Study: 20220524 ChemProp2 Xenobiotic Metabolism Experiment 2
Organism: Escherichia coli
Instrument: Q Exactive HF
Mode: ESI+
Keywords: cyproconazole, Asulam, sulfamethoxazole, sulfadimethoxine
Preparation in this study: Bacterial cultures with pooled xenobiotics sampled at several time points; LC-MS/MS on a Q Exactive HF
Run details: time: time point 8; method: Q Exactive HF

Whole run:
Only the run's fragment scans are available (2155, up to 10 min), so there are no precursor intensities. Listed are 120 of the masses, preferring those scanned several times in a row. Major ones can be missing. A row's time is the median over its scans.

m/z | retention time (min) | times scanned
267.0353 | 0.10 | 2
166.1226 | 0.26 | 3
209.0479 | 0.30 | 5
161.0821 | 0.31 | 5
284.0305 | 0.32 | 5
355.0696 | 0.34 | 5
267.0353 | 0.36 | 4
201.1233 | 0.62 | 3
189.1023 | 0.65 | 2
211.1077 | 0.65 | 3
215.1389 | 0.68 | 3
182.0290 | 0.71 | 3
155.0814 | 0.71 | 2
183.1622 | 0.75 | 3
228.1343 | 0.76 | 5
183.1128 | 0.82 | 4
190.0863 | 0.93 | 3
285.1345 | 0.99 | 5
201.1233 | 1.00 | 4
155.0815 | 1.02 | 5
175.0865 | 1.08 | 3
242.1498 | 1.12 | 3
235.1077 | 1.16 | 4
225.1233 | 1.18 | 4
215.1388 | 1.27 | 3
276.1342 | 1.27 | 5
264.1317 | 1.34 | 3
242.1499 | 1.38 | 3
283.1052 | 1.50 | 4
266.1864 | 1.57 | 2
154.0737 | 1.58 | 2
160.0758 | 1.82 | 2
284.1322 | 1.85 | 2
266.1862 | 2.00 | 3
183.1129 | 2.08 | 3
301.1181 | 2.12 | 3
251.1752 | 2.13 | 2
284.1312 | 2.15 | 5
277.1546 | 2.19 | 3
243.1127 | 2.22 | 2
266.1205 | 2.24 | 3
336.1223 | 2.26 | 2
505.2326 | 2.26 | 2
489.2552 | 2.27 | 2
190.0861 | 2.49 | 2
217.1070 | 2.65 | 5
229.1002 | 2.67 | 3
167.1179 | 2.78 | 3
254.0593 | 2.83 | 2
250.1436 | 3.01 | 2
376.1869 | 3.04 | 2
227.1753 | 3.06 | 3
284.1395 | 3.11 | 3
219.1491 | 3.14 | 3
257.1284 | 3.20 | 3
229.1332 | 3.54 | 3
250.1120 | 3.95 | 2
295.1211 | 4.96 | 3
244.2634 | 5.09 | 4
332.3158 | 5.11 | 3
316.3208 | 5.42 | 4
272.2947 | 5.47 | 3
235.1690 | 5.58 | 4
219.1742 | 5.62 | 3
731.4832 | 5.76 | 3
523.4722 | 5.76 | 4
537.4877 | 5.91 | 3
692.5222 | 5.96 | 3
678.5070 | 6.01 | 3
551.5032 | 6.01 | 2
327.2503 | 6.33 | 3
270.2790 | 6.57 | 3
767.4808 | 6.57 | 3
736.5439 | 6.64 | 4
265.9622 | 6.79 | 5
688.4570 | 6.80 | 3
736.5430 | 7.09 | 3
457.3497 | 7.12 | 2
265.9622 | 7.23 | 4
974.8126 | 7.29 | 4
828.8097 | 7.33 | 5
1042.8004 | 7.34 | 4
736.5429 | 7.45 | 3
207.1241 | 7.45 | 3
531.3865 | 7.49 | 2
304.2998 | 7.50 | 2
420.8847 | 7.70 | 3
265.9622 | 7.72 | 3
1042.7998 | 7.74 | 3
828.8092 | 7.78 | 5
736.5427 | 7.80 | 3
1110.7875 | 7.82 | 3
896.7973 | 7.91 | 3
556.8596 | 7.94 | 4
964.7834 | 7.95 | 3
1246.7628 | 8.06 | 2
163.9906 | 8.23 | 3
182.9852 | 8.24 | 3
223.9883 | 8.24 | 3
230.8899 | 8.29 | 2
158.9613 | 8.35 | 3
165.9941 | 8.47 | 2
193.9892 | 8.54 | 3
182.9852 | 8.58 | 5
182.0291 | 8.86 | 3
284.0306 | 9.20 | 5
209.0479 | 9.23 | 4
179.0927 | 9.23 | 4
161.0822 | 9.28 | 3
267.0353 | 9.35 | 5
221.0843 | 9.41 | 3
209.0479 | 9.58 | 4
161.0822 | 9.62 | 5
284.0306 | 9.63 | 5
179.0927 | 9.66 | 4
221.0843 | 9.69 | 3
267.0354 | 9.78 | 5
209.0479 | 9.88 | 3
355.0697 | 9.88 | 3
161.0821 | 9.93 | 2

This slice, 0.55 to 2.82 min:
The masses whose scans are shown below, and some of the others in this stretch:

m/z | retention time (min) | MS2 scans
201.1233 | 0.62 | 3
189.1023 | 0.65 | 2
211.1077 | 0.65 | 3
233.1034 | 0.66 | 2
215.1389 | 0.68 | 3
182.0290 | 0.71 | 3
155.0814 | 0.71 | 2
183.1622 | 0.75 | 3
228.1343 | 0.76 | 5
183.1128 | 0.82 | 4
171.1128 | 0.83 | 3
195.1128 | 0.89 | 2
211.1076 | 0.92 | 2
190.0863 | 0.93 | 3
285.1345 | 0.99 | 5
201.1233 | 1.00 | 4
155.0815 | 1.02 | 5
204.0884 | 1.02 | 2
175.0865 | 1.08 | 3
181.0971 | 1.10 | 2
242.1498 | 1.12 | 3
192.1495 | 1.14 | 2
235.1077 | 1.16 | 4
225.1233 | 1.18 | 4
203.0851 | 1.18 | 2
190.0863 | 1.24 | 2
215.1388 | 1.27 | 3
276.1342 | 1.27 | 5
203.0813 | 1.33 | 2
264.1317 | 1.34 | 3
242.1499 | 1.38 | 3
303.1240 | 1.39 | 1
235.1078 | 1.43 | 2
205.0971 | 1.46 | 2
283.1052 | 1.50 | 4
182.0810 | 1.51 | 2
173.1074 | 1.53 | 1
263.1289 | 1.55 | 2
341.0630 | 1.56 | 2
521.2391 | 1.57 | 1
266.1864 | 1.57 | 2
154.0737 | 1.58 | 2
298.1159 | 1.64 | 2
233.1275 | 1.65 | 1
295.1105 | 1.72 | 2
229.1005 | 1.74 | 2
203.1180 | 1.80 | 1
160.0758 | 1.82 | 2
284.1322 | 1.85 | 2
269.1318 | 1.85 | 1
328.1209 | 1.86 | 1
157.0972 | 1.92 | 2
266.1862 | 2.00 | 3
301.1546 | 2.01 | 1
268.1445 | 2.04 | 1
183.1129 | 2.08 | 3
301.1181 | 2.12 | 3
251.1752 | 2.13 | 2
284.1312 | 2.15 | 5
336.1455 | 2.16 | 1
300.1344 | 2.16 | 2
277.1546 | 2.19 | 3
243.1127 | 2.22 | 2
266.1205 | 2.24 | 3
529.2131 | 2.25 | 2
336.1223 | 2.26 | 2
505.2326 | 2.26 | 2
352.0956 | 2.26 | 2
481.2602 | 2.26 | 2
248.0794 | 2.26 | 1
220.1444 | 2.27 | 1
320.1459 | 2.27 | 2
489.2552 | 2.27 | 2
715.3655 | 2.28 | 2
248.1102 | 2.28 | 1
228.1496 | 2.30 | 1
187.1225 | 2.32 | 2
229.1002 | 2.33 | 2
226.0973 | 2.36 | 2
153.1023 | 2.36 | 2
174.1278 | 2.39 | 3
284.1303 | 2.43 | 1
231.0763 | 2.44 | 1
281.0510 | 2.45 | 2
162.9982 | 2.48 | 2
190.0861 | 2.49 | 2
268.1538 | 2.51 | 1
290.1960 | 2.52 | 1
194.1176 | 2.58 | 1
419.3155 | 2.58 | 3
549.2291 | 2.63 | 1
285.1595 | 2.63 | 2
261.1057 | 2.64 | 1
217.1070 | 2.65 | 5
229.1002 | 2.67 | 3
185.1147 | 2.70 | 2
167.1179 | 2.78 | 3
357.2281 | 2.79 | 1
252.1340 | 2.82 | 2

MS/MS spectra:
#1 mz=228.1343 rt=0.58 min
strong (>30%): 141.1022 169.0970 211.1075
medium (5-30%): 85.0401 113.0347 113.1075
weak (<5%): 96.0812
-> Ion C10H18N3O3+, likely [M+H]+ of C10H17N3O3; structure open. Class: Carboxylic acids and derivatives.
Fragment ions:
  85.0401: C3H5N2O+
  96.0812: C6H10N+
  113.0347: C4H5N2O2+
  113.1075: C6H13N2+
  141.1022: C7H13N2O+ (C3H5NO2 lost)
  169.0970: C8H13N2O2+ (C2H5NO lost)
  211.1075: C10H15N2O3+ (NH3 lost)
Ranked candidates for C10H17N3O3 [M+H]+:
  Cordycedipeptide A, CCC(C)C1NC(=O)C(CC(N)=O)NC1=O 0.39
  CC(C)CC1NC(=O)C(CC(N)=O)NC1=O 0.20
  not listed 0.41

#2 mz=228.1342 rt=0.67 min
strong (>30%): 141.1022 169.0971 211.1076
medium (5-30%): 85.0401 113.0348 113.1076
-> Ion C10H18N3O3+, likely [M+H]+ of C10H17N3O3; structure open.
Fragment ions:
  85.0401: C3H5N2O+
  113.0348: C4H5N2O2+
  113.1076: C6H13N2+
  141.1022: C7H13N2O+ (C3H5NO2 lost)
  169.0971: C8H13N2O2+ (C2H5NO lost)
  211.1076: C10H15N2O3+ (NH3 lost)
Ranked candidates for C10H17N3O3 [M+H]+:
  Cordycedipeptide A, CCC(C)C1NC(=O)C(CC(N)=O)NC1=O 0.39
  CC(C)CC1NC(=O)C(CC(N)=O)NC1=O 0.20
  not listed 0.41

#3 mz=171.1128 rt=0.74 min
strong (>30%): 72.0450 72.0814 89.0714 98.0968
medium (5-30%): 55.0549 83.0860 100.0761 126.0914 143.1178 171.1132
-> Composition C8H15N2O2+; not identified further. Class: Carboxylic acids and derivatives.
Fragment ions:
  55.0549: C4H7+
  72.0450: C3H6NO+ (C5H9NO lost)
  72.0814: C4H10N+ (C4H5NO2 lost)
  83.0860: C6H11+ (C2H4N2O2 lost)
  89.0714: C3H9N2O+ (C5H6O lost)
  98.0968: C6H12N+ (C2H3NO2 lost)
  100.0761: C5H10NO+ (C3H5NO lost)
  126.0914: C7H12NO+ (CH3NO lost)
  143.1178: C7H15N2O+ (CO lost)
  171.1132: precursor

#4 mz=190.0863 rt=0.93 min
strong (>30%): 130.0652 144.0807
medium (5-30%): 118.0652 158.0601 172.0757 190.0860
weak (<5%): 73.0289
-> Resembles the [M+H]+ spectrum of Indolelactic acid (O=C(O)C(O)Cc1c[nH]c2ccccc12, m/z 206.0812); the precursor differs by -O. So [M+H]+ of C11H11NO2. The scaffold is a hypothesis.
Fragment ions:
  118.0652: C8H8N+ (C3H4O2 lost)
  130.0652: C9H8N+ (C2H4O2 lost)
  144.0807: C10H10N+ (CH2O2 lost)
  172.0757: C11H10NO+ (H2O lost)
  190.0860: precursor

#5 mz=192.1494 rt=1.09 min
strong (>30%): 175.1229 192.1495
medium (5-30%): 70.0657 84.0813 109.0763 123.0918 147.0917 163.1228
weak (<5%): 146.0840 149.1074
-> Ion C11H18N3+, likely [M+H]+ of C11H17N3; structure open.
Fragment ions:
  70.0657: C4H8N+
  84.0813: C5H10N+
  109.0763: C6H9N2+ (C5H9N lost)
  123.0918: C7H11N2+ (C4H7N lost)
  147.0917: C9H11N2+ (C2H7N lost)
  149.1074: C9H13N2+ (C2H5N lost)
  163.1228: C10H15N2+ (CH3N lost)
  175.1229: C11H15N2+ (NH3 lost)
  192.1495: precursor

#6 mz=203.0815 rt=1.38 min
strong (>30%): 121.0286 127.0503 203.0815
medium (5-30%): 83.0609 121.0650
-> Composition C11H11N2O2+; not identified further. Possibly formed in the source.
Fragment ions:
  83.0609: C4H7N2+
  121.0286: C7H5O2+ (C4H6N2 lost)
  121.0650: C8H9O+ (C3H2N2O lost)
  127.0503: C5H7N2O2+ (C6H4 lost)
  203.0815: precursor

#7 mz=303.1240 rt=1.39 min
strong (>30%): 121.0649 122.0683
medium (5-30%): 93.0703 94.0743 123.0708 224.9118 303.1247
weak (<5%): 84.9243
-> Low-mass fragments fit 121.0649 C8H9O+, 93.0703 C7H9+.

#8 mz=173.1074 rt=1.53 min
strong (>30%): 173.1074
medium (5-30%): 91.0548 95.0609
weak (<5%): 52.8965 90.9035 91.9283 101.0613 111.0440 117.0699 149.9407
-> Composition C11H13N2+; not identified further.
Fragment ions:
  91.0548: C7H7+ (C4H6N2 lost)
  95.0609: C5H7N2+ (C6H6 lost)
  117.0699: C9H9+ (C2H4N2 lost)
  173.1074: precursor

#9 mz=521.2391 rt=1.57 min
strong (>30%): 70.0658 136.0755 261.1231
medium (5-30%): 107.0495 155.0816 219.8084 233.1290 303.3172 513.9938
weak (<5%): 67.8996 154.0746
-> Composition C28H33N4O6+; not identified further. Class: Carboxylic acids and derivatives.
Fragment ions:
  70.0658: C4H8N+
  107.0495: C7H7O+
  136.0755: C8H10NO+
  155.0816: C7H11N2O2+
  233.1290: C13H17N2O2+
  261.1231: C14H17N2O3+

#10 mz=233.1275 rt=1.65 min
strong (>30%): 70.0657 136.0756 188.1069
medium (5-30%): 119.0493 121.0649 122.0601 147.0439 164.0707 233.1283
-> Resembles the [M+H]+ spectrum of tyrosyl-proline (NC(Cc1ccc(O)cc1)C(=O)N1CCCC1C(=O)O, m/z 279.1339); the precursor differs by -CH2O2. So [M+H]+ of C13H16N2O2. The formula is firmer than the structure.
Fragment ions:
  70.0657: C4H8N+
  119.0493: C8H7O+
  121.0649: C8H9O+
  136.0756: C8H10NO+ (C5H7NO lost)
  147.0439: C9H7O2+ (C4H10N2 lost)
  188.1069: C12H14NO+ (CH3NO lost)
  233.1283: precursor

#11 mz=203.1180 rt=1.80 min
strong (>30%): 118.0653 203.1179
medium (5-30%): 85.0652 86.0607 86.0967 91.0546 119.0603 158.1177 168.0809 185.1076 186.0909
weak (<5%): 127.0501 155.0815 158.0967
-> Composition C12H15N2O+; not identified further.
Fragment ions:
  85.0652: C5H9O+
  86.0607: C4H8NO+
  91.0546: C7H7+
  118.0653: C8H8N+ (C4H7NO lost)
  119.0603: C7H7N2+ (C5H8O lost)
  158.0967: C11H12N+ (CH3NO lost)
  168.0809: C12H10N+ (H2O + NH3 lost)
  185.1076: C12H13N2+ (H2O lost)
  186.0909: C12H12NO+ (NH3 lost)
  203.1179: precursor

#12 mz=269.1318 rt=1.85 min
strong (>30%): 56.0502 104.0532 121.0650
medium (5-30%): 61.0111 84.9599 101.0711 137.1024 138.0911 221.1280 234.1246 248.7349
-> Ion C13H21N2O2S+, likely [M+H]+ of C13H20N2O2S; structure open.
Fragment ions:
  56.0502: C3H6N+
  61.0111: C2H5S+
  101.0711: C4H9N2O+
  104.0532: C4H10NS+
  121.0650: C8H9O+
  138.0911: C8H12NO+
  221.1280: C12H17N2O2+ (CH4S lost)
Ranked candidates for C13H20N2O2S [M+H]+:
  CSCCC(N)C(=O)NCCc1ccc(O)cc1 (in silico) 0.22
  not listed 0.78

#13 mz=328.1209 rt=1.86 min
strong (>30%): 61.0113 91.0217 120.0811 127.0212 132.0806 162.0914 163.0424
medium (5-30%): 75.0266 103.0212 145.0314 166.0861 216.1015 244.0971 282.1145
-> Ion C15H22NO5S+, likely [M+H]+ of C15H21NO5S; structure open.
Fragment ions:
  61.0113: C2H5S+
  75.0266: C3H7S+
  91.0217: C3H7OS+
  103.0212: C4H7OS+
  120.0811: C8H10N+
  127.0212: C6H7OS+
  132.0806: C9H10N+
  145.0314: C6H9O2S+
  162.0914: C10H12NO+
  163.0424: C6H11O3S+
  166.0861: C9H12NO2+
  216.1015: C13H14NO2+
  244.0971: C14H14NO3+

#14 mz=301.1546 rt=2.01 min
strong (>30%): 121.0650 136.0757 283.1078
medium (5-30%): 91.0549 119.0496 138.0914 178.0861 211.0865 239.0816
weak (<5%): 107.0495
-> Ion C17H21N2O3+, likely [M+H]+ of C17H20N2O3; structure open. Class: Carboxylic acids and derivatives.
Fragment ions:
  91.0549: C7H7+
  107.0495: C7H7O+
  119.0496: C8H7O+
  121.0650: C8H9O+
  136.0757: C8H10NO+
  138.0914: C8H12NO+
  178.0861: C10H12NO2+
  211.0865: C13H11N2O+ (C4H10O2 lost)
  239.0816: C14H11N2O2+
Ranked candidates for C17H20N2O3 [M+H]+:
  NC(Cc1ccc(O)cc1)C(=O)NCCc1ccc(O)cc1 (in silico) 0.22
  not listed 0.78

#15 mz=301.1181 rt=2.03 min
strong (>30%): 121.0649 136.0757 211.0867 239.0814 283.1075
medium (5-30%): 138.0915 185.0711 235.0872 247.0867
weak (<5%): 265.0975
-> Ion C16H17N2O4+, likely [M+H]+ of C16H16N2O4; structure open.
Fragment ions:
  121.0649: C8H9O+
  136.0757: C8H10NO+
  138.0915: C8H12NO+
  185.0711: C11H9N2O+
  211.0867: C13H11N2O+ (C3H6O3 lost)
  235.0872: C15H11N2O+
  239.0814: C14H11N2O2+ (C2H6O2 lost)
  247.0867: C16H11N2O+ (3 H2O lost)
  265.0975: C16H13N2O2+ (2 H2O lost)
  283.1075: C16H15N2O3+ (H2O lost)

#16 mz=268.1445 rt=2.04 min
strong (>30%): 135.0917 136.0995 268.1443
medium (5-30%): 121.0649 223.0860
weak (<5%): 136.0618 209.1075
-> Composition C16H18N3O+; not identified further.
Fragment ions:
  121.0649: C8H9O+
  135.0917: C8H11N2+
  136.0995: C8H12N2+•
  209.1075: C14H13N2+ (C2H5NO lost)
  223.0860: C14H11N2O+ (C2H7N lost)
  268.1443: precursor
Ranked candidates for C16H17N3O [M+H]+:
  3-[2-(dimethylamino)anilino]-1,3-dihydroindol-2-one, CN(C)c1ccccc1NC1C(=O)Nc2ccccc21 0.10
  3-[4-(dimethylamino)anilino]-1,3-dihydroindol-2-one, CN(C)c1ccc(NC2C(=O)Nc3ccccc32)cc1 0.06
  not listed 0.84

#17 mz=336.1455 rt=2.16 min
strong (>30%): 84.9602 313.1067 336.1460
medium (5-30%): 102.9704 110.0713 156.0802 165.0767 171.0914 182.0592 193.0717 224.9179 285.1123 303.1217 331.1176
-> Low-mass fragments fit 171.0914 C11H11N2+, 110.0713 C5H8N3+.

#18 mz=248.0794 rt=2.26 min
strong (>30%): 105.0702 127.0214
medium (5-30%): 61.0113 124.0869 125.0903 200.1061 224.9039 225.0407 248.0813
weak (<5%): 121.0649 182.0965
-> Ion C13H11N3NaO+, likely [M+Na]+ of C13H11N3O; structure open. Class: Indoles and derivatives. This ion alone may not settle the call.
Fragment ions:
  105.0702: C8H9+
  121.0649: C8H9O+
  248.0813: precursor

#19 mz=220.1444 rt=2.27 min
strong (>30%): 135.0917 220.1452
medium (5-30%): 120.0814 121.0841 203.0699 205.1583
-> Ion C12H18N3O+, likely [M+H]+ of C12H17N3O; structure open.
Fragment ions:
  120.0814: C8H10N+
  135.0917: C8H11N2+ (C4H7NO lost)
  220.1452: precursor

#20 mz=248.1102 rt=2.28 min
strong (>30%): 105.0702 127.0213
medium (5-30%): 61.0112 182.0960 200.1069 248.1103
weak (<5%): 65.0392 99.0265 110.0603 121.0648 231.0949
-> Ion C14H18NOS+, likely [M+H]+ of C14H17NOS; structure open. Class: Benzene and substituted derivatives.
Fragment ions:
  61.0112: C2H5S+
  65.0392: C5H5+
  99.0265: C5H7S+
  105.0702: C8H9+
  110.0603: C6H8NO+
  121.0648: C8H9O+
  127.0213: C6H7OS+
  182.0960: C13H12N+
  200.1069: C13H14NO+ (CH4S lost)
  248.1103: precursor
Ranked candidates for C14H17NOS [M+H]+:
  CSC=CC=CC(=O)NCCc1ccccc1 (in silico) 0.13
  not listed 0.87

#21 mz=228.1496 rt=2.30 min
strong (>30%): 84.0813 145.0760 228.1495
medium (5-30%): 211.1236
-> Ion C14H18N3+, likely [M+H]+ of C14H17N3; structure open.
Fragment ions:
  84.0813: C5H10N+
  145.0760: C9H9N2+ (C5H9N lost)
  211.1236: C14H15N2+ (NH3 lost)
  228.1495: precursor

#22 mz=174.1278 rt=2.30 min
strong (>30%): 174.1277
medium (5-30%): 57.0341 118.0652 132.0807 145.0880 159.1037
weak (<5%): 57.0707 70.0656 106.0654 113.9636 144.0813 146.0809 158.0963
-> [M+H]+ of C12H15N, probably 2,2,4-Trimethyl-1,2-dihydroquinoline, CC1=CC(C)(C)Nc2ccccc21.
Fragment ions:
  57.0707: C4H9+
  70.0656: C4H8N+
  106.0654: C7H8N+ (C5H8 lost)
  118.0652: C8H8N+ (C4H8 lost)
  132.0807: C9H10N+ (C3H6 lost)
  144.0813: C10H10N+ (C2H6 lost)
  145.0880: C10H11N+•
  158.0963: C11H12N+ (CH4 lost)
  159.1037: C11H13N+•
  174.1277: precursor
Ranked candidates for C12H15N [M+H]+:
  2,2,4-Trimethyl-1,2-dihydroquinoline, CC1=CC(C)(C)Nc2ccccc21 0.75
  not listed 0.25

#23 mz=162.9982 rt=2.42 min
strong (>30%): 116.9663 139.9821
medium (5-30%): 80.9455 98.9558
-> Reads as inorganic or metal-containing ion.

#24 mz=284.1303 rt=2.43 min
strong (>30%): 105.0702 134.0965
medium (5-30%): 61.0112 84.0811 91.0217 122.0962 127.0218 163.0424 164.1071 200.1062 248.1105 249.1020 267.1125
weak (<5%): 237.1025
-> Ion C14H22NO3S+, likely [M+H]+ of C14H21NO3S; structure open. This scan alone may not settle the call.
Fragment ions:
  61.0112: C2H5S+
  84.0811: C5H10N+
  91.0217: C3H7OS+
  105.0702: C8H9+
  122.0962: C8H12N+
  127.0218: C6H7OS+
  134.0965: C9H12N+
  163.0424: C6H11O3S+
  164.1071: C10H14NO+
  248.1105: C14H18NOS+ (2 H2O lost)

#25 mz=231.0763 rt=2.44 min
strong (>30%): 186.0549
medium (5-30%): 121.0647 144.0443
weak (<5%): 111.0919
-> Ion C12H11N2O3+, likely [M+H]+ of C12H10N2O3; structure open. Class: Indoles and derivatives.
Fragment ions:
  121.0647: C8H9O+
  144.0443: C9H6NO+ (C3H5NO2 lost)
  186.0549: C11H8NO2+ (CH3NO lost)

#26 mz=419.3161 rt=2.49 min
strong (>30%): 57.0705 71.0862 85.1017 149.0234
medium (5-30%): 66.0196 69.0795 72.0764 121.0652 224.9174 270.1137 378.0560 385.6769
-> Ion C26H43O4+, likely [M+H]+ of C26H42O4; structure open. Class: Benzene and substituted derivatives.
Fragment ions:
  57.0705: C4H9+
  71.0862: C5H11+
  85.1017: C6H13+
  121.0652: C8H9O+
  149.0234: C8H5O3+

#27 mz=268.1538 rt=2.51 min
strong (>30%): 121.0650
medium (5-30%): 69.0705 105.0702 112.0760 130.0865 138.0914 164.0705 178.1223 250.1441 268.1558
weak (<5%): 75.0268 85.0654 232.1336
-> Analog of 3-hydroxypentanoyl tyramine (CCC(O)CC(=O)NCCc1ccc(O)cc1); mass difference +30.0106, +CH2O. That gives C14H21NO4 ([M+H]+). The scaffold is a hypothesis.
Fragment ions:
  85.0654: C5H9O+
  121.0650: C8H9O+
  130.0865: C6H12NO2+
  138.0914: C8H12NO+
  164.0705: C9H10NO2+
  250.1441: C14H20NO3+ (H2O lost)
  268.1558: precursor

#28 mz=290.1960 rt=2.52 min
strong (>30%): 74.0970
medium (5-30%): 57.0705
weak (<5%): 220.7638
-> Composition C14H28NO5+; not identified further.
Fragment ions:
  57.0705: C4H9+
  74.0970: C4H12N+

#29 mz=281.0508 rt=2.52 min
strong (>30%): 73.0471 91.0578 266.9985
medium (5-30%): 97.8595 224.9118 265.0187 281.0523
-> Reads as siloxane background ion.

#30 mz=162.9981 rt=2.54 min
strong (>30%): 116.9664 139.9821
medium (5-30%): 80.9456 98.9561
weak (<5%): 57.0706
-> Reads as inorganic or metal-containing ion.

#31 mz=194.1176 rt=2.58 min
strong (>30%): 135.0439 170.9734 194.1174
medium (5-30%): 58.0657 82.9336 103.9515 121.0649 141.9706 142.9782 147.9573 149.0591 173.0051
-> Composition C11H16NO2+; not identified further. This scan alone may not settle the call.
Fragment ions:
  58.0657: C3H8N+
  121.0649: C8H9O+ (C3H7NO lost)
  135.0439: C8H7O2+ (C3H9N lost)
  149.0591: C9H9O2+ (C2H7N lost)
  194.1174: precursor

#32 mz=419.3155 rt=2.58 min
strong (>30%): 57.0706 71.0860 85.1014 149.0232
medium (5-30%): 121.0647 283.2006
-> Ion C26H43O4+, likely [M+H]+ of C26H42O4; structure open. Class: Benzene and substituted derivatives.
Fragment ions:
  57.0706: C4H9+
  71.0860: C5H11+
  85.1014: C6H13+
  121.0647: C8H9O+
  149.0232: C8H5O3+

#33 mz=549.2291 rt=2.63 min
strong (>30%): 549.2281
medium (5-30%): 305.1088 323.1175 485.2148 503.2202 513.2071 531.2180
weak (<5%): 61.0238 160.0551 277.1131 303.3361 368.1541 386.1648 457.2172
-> Level 4: C23H27F3N10O3 | [M+H]+.
Fragment ions:
  160.0551: C10H7FN+
  368.1541: C16H20F2N5O3+
  386.1648: C17H18F2N9+
  485.2148: C22H24F3N10+ (CH2O2 + H2O lost)
  503.2202: C22H27F2N9O3+•
  513.2071: C23H24F3N10O+ (2 H2O lost)
  531.2180: C23H26F3N10O2+ (H2O lost)
  549.2281: precursor

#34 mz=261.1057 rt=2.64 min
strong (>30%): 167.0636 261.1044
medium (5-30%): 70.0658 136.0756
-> Best ion formula, uncertain: C14H17N2OS+. This ion alone may not settle the call.
Fragment ions:
  70.0658: C4H8N+
  136.0756: C8H10NO+
  167.0636: C8H11N2S+ (C6H6O lost)
  261.1044: precursor

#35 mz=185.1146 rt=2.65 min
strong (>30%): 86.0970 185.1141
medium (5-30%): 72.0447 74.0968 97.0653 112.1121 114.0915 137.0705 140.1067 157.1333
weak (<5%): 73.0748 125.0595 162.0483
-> Low-mass fragments fit 140.1067 C8H14NO+, 125.0595 C7H9O2+, 114.0915 C6H12NO+, 112.1121 C7H14N+.

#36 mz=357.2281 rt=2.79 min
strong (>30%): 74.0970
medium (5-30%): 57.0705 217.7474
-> Ranked ion formulas (unconfirmed): C20H29N4O2+, score 0.24. Low-mass fragments fit 74.0970 C4H12N+.

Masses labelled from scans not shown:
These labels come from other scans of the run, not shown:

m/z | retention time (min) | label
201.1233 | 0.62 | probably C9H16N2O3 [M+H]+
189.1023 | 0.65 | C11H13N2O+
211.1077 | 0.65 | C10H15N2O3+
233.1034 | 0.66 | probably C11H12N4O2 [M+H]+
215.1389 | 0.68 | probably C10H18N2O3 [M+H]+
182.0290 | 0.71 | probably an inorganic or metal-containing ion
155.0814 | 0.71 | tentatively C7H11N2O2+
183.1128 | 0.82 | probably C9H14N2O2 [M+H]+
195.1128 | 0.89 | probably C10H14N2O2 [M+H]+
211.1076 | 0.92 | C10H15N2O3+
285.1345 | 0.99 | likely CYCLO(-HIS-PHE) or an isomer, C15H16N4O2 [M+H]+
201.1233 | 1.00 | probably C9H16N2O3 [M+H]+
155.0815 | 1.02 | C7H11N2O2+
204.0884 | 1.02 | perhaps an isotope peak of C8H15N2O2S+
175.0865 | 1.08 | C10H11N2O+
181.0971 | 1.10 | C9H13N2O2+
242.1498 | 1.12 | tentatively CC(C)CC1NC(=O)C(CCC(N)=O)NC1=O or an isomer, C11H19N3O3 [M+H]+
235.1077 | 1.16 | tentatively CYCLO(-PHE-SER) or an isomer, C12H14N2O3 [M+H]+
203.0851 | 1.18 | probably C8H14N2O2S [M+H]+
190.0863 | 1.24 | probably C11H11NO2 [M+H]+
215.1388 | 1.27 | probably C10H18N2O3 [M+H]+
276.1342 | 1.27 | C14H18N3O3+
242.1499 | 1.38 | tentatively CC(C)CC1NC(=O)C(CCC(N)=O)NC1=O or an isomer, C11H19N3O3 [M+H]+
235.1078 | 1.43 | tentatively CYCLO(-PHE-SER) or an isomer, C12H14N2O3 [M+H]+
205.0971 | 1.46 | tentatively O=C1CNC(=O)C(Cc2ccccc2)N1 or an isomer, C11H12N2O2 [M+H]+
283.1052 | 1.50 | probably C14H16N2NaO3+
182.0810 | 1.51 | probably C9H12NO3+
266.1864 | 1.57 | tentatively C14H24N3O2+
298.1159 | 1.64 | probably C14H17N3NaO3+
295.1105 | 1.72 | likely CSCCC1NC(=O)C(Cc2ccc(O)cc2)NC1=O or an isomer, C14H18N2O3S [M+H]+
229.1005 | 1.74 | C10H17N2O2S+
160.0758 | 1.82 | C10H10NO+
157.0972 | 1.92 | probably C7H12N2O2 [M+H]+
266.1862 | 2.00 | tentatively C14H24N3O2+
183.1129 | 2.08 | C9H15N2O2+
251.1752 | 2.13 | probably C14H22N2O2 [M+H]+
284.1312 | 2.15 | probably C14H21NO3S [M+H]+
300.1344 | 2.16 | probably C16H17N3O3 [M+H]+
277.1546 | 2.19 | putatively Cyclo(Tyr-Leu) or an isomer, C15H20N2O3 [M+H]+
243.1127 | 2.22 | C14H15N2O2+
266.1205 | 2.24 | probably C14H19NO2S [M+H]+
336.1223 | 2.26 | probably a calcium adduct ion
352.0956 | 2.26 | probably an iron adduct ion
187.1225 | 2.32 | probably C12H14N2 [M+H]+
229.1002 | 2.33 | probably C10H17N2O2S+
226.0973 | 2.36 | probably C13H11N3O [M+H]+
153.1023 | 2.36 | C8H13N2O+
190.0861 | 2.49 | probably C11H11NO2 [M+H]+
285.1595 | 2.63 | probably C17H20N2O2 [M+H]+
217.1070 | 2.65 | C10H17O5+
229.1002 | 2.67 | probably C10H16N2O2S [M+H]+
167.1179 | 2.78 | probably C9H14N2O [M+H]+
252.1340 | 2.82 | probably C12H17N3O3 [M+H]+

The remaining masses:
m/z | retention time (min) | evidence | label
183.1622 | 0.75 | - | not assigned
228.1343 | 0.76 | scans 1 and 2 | probably C10H17N3O3 [M+H]+
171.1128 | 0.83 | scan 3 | C8H15N2O2+
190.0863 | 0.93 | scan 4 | probably C11H11NO2 [M+H]+
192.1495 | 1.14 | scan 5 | probably C11H17N3 [M+H]+
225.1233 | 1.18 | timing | probably [M+H-NH3]+ of the molecule that gives 242.1498 (tentatively CC(C)CC1NC(=O)C(CCC(N)=O)NC1=O or an isomer)
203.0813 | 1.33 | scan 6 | C11H11N2O2+
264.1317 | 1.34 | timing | probably [M+Na]+ of the molecule that gives 242.1499 (tentatively CC(C)CC1NC(=O)C(CCC(N)=O)NC1=O or an isomer)
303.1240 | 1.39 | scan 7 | not assigned
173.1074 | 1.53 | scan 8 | C11H13N2+
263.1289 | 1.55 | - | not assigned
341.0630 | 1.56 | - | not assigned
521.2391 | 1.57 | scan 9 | C28H33N4O6+
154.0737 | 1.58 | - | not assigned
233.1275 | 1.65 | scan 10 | probably C13H16N2O2 [M+H]+
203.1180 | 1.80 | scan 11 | C12H15N2O+
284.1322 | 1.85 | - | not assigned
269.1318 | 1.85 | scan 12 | probably C13H20N2O2S [M+H]+
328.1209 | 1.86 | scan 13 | probably C15H21NO5S [M+H]+
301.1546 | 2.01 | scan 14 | probably C17H20N2O3 [M+H]+
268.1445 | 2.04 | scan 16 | C16H18N3O+
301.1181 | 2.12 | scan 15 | probably C16H16N2O4 [M+H]+
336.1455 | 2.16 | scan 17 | not assigned
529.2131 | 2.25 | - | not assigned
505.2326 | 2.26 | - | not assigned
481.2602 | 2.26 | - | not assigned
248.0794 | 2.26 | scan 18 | probably C13H11N3O [M+Na]+
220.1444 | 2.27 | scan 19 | probably C12H17N3O [M+H]+
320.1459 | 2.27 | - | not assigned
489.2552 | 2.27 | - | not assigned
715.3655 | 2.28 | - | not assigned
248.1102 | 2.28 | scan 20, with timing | probably [M+H-H2O]+ of the molecule that gives 266.1205 (C14H19NO2S)
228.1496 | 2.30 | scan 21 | probably C14H17N3 [M+H]+
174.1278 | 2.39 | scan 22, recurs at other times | likely 2,2,4-Trimethyl-1,2-dihydroquinoline, C12H15N [M+H]+, usually a lab contaminant (perhaps background, or a peak's tail)
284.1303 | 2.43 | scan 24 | probably C14H21NO3S [M+H]+
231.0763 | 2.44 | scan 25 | probably C12H10N2O3 [M+H]+
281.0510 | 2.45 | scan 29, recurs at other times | probably a siloxane background ion (perhaps background, or a peak's tail)
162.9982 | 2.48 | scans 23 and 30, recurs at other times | probably an inorganic or metal-containing ion (perhaps background, or a peak's tail)
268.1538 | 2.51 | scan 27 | probably C14H21NO4 [M+H]+
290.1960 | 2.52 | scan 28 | C14H28NO5+
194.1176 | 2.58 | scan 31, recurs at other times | probably C11H16NO2+ (perhaps background, or a peak's tail)
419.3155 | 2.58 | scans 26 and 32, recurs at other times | probably C26H42O4 [M+H]+ (perhaps background, or a peak's tail)
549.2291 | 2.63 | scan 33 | probably C23H27F3N10O3 [M+H]+
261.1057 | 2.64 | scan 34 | tentatively C14H17N2OS+
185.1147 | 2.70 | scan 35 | not assigned
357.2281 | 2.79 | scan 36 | not assigned

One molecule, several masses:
- At 1.12 min, 2 masses probably come from one molecule, tentatively CC(C)CC1NC(=O)C(CCC(N)=O)NC1=O or an isomer (C11H19N3O3): 242.1498 [M+H]+ and 225.1233 [M+H-NH3]+.
- At 1.38 min, 2 masses probably come from one molecule, tentatively CC(C)CC1NC(=O)C(CCC(N)=O)NC1=O or an isomer (C11H19N3O3): 242.1499 [M+H]+ and 264.1317 [M+Na]+.
- At 2.24 min, 2 masses probably come from one molecule, C14H19NO2S: 266.1205 [M+H]+ and 248.1102 [M+H-H2O]+.